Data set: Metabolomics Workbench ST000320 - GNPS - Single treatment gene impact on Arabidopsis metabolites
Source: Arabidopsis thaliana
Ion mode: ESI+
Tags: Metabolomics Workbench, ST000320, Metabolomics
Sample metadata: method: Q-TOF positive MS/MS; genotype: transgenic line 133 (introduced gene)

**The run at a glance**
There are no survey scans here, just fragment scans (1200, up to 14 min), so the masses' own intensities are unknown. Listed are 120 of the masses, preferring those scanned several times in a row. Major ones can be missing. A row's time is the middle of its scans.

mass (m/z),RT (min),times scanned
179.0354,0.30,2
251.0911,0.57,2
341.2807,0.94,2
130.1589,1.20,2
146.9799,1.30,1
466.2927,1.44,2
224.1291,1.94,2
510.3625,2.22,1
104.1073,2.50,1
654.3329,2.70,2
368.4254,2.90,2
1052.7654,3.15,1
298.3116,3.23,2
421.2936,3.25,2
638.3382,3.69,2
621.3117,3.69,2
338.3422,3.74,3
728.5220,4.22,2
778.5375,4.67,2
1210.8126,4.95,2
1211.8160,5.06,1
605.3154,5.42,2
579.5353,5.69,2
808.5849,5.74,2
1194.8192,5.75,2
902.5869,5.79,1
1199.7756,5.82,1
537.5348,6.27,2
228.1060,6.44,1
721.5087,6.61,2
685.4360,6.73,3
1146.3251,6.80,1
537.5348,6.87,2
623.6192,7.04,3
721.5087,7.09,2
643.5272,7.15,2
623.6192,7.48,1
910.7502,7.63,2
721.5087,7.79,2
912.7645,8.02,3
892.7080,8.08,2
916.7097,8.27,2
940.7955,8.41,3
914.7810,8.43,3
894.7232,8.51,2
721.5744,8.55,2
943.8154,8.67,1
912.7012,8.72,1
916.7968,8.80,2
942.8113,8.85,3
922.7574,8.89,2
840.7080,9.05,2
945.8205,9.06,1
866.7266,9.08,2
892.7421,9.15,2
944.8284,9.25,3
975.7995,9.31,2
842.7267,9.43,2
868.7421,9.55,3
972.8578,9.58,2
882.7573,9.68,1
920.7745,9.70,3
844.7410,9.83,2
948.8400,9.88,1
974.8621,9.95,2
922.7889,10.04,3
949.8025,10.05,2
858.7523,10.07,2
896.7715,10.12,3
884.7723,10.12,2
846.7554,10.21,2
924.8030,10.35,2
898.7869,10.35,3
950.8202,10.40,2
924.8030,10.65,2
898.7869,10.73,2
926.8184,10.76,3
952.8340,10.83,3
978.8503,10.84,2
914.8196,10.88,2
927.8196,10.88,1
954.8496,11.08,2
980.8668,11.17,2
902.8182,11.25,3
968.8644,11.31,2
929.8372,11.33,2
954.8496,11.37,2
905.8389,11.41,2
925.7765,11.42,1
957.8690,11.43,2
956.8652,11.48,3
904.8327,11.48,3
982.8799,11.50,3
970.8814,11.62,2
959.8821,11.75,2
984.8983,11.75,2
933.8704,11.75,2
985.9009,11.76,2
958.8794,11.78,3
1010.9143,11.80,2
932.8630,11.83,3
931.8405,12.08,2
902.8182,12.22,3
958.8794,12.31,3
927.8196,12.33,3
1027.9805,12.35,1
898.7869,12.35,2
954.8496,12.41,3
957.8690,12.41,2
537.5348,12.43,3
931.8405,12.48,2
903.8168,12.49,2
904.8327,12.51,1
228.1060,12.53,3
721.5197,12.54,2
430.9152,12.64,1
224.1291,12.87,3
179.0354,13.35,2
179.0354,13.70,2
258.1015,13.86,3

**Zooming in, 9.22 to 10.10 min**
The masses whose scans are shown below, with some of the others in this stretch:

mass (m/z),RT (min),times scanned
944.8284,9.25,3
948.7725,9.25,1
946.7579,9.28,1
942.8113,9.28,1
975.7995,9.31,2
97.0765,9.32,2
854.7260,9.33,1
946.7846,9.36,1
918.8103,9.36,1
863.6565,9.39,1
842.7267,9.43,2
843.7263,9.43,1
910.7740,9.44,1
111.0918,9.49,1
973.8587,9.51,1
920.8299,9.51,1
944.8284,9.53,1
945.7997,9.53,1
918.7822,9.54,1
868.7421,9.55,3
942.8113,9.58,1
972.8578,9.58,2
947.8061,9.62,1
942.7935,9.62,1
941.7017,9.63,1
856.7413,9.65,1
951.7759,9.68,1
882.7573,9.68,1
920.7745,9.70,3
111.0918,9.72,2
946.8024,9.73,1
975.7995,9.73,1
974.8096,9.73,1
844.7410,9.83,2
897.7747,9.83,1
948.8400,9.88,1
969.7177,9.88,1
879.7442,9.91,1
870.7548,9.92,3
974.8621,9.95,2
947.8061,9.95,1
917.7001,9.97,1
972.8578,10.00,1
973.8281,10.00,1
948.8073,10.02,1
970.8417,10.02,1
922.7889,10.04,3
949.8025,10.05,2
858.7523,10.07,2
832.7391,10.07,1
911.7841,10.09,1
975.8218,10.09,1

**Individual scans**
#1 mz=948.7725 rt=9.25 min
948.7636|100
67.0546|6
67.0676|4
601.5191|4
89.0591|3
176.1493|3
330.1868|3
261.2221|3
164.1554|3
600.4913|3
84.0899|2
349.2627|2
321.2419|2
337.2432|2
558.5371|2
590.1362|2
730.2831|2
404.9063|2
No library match. Formula: undetermined. Low-mass fragments fit 89.0591 C4H9O2+, 67.0546 C5H7+. Commonly read as 89.0591 (polyethylene glycol unit), though other structures fit.

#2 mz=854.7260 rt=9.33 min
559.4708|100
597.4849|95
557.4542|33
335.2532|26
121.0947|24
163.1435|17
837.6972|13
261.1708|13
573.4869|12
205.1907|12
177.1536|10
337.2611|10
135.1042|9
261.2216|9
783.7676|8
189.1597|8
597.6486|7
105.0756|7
triacylglycerol; TG 51:6; C54H92O6; [M+NH4]+. Only the total of carbons and double bonds is known.

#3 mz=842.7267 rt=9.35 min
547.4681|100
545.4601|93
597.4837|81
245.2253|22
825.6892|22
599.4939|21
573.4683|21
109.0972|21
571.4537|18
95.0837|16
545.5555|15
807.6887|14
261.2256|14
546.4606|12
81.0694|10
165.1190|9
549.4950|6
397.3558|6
The ion is C53H96NO6+.

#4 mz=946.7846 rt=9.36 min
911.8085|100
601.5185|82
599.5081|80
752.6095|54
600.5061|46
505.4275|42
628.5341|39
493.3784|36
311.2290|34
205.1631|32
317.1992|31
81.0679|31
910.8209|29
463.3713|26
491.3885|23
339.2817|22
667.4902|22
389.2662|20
Ion formula probably C61H104NO6+.

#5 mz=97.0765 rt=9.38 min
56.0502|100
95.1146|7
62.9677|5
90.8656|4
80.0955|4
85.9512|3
Ion formula probably C5H9N2+. A better scan would help confirm this. (p = 0.86)

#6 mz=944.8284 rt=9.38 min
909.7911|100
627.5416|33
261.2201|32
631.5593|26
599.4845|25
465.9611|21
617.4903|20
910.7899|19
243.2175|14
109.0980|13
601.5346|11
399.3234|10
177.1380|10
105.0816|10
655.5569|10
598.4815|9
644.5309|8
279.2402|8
Ion formula probably C59H110NO7+. A better scan would help confirm this. (p = 0.87)

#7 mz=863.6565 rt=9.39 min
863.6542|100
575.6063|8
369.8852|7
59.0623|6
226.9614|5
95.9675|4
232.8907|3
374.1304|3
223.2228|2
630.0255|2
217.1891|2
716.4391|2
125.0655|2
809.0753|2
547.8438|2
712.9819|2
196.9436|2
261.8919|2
Ion formula probably C53H92KO6+. Another ion of the same compound would help confirm this.

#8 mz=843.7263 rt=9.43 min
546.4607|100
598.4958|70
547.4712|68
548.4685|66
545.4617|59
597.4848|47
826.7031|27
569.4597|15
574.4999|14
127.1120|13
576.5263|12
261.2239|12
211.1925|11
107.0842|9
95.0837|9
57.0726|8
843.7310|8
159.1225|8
Ion formula probably C53H96NO6+. (p = 0.90) Class: Glycerolipids. The selected precursor is its M+1 isotope peak.

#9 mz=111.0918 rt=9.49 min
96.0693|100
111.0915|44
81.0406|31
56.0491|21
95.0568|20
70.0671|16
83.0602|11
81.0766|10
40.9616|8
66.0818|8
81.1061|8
The ion is C6H11N2+.

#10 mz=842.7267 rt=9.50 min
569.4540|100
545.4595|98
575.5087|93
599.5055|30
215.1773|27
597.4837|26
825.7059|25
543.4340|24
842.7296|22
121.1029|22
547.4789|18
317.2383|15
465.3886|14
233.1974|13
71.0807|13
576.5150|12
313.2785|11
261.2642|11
The ion is C53H96NO6+.

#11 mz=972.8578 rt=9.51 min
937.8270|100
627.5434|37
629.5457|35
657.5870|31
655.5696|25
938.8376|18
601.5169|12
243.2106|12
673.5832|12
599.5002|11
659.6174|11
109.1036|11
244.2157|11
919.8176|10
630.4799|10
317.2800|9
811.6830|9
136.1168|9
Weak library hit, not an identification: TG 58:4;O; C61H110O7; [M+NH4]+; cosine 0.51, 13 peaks. Formula: undetermined.

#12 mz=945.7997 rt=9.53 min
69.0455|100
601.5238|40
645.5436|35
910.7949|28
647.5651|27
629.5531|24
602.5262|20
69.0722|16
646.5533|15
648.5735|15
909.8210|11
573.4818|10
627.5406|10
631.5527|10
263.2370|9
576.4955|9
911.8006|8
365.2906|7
Assigned product ions: 646.5533 C37H77NO5P+, 69.0455 C3H5N2+. Tentatively the lipid PE 49:1 (C54H106NO8P, [M+NH4]+).

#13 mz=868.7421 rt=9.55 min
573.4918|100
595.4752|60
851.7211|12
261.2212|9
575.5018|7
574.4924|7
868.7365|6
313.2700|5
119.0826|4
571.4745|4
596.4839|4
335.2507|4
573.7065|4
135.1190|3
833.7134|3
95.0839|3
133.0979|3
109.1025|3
Lipid: TG 52:6 (C55H94O6, [M+NH4]+).

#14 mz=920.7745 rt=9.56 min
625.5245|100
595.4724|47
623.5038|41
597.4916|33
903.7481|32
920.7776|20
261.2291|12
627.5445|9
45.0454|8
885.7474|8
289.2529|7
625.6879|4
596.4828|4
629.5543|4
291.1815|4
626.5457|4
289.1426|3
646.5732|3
Assigned product ions: 623.5038 C41H67O4+, 595.4724 C39H63O4+, 289.2529 C20H33O+. The ion is C59H102NO6+. (p = 0.96) Class: Glycerolipids.

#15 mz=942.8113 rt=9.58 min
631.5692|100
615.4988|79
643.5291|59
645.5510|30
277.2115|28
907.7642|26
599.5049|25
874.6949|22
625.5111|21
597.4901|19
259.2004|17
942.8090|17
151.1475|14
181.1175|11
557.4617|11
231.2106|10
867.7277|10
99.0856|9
Ion formula probably C59H108NO7+.

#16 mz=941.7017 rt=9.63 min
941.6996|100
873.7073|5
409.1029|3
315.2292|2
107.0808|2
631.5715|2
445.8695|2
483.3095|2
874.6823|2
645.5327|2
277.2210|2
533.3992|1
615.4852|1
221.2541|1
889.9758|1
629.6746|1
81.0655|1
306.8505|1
The ion is C59H98KO6+. Another ion of the same compound would help confirm this.

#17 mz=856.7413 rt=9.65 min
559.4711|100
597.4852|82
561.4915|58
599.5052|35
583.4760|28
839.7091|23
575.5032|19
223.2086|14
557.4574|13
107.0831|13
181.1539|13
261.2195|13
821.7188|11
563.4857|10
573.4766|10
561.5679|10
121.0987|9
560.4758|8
Assigned ions: 597.4852 C39H65O4+, 559.4711 C36H63O4+. [M+NH4]+ of TG 51:5, C54H94O6 (rule-based lipid annotation).

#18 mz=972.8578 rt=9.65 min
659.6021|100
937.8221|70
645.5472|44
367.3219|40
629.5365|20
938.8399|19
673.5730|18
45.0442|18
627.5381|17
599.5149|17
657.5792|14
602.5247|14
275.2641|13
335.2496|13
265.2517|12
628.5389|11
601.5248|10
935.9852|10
Ion formula probably C61H114NO7+. The call may need more than this one scan. (p = 0.62)

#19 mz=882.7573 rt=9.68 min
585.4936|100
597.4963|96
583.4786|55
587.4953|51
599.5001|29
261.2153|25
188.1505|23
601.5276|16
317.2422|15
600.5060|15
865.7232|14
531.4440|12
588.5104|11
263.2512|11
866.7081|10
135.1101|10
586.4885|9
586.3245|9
Assigned product ions: 865.7232 C56H97O6+, 599.5001 C39H67O4+. The ion is C56H100NO6+. (p = 0.98) Class: Glycerolipids.

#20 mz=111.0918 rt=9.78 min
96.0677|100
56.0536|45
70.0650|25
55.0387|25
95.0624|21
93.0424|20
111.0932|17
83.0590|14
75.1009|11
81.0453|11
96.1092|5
The ion is C6H11N2+. (p = 0.98) Class: Azoles. A better scan would help confirm this.

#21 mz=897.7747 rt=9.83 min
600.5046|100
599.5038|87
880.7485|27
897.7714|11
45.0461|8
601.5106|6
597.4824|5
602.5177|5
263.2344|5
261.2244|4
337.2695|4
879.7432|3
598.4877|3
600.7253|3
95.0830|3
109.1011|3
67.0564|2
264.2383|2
The ion is C57H102NO6+. (p = 0.94) Class: Glycerolipids. The selected precursor is its M+1 isotope peak.

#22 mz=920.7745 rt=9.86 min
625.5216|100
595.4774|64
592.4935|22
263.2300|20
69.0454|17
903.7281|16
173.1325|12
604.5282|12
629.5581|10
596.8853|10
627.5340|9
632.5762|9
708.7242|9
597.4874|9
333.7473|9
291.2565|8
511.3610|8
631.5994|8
Assigned product ions: 627.5340 C41H71O4+, 604.5282 C38H70NO4+, 592.4935 C36H66NO5+, 173.1325 C13H17+. Ion formula probably C59H102NO6+.

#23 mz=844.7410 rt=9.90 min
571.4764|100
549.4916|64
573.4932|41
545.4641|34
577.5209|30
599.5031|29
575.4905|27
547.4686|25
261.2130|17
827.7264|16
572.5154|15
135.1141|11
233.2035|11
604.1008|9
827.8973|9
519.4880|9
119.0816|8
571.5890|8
The ion is C53H98NO6+.

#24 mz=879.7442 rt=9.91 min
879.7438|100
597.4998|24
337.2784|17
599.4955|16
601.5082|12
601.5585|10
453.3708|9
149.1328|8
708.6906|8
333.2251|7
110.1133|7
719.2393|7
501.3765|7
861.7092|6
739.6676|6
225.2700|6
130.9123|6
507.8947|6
Fragments: 453.3708 C31H49O2+, 333.2251 C17H33O6+, 149.1328 C11H17+. Ion formula probably C57H99O6+.

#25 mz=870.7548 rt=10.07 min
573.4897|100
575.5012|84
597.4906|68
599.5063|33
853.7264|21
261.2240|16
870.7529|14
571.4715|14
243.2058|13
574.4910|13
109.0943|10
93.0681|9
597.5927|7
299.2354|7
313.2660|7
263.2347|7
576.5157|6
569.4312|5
Lipid: TG 52:5 (C55H96O6, [M+NH4]+). Sum composition; the individual chains are not resolved.

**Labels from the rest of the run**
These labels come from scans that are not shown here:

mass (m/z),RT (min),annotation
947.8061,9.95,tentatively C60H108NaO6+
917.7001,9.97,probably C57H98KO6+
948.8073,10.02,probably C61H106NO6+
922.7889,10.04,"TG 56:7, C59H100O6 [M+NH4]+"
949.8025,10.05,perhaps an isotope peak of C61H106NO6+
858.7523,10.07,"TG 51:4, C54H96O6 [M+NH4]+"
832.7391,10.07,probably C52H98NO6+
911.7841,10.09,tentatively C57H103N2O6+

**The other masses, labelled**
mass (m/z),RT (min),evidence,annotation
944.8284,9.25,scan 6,tentatively C59H110NO7+
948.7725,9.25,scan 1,unlabelled
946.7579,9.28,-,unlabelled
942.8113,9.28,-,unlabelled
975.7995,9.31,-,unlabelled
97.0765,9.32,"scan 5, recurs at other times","tentatively C5H9N2+ (perhaps background, or a peak's tail)"
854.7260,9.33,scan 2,"TG 51:6, C54H92O6 [M+NH4]+"
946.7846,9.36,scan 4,tentatively C61H104NO6+
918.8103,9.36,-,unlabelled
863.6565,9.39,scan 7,tentatively C53H92KO6+
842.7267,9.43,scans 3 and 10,probably C53H96NO6+
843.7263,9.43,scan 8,perhaps an isotope peak of C53H96NO6+
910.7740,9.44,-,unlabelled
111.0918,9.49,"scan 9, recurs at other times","probably C6H11N2+ (perhaps background, or a peak's tail)"
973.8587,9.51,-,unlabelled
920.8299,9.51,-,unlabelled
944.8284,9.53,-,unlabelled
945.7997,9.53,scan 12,"tentatively PE 49:1, C54H106NO8P [M+NH4]+"
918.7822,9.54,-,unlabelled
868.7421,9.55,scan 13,"TG 52:6, C55H94O6 [M+NH4]+"
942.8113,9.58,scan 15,tentatively C59H108NO7+
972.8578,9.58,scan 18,tentatively C61H114NO7+
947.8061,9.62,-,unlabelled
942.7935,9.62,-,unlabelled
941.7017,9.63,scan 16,probably C59H98KO6+
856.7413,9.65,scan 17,"TG 51:5, C54H94O6 [M+NH4]+"
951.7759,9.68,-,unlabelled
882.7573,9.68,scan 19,C56H100NO6+
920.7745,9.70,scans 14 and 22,C59H102NO6+
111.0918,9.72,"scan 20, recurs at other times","probably C6H11N2+ (perhaps background, or a peak's tail)"
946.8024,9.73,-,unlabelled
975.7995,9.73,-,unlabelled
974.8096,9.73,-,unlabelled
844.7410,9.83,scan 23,probably C53H98NO6+
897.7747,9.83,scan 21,perhaps an isotope peak of C57H102NO6+
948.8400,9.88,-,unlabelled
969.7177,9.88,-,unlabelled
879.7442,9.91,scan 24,tentatively C57H99O6+
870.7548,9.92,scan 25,"TG 52:5, C55H96O6 [M+NH4]+"
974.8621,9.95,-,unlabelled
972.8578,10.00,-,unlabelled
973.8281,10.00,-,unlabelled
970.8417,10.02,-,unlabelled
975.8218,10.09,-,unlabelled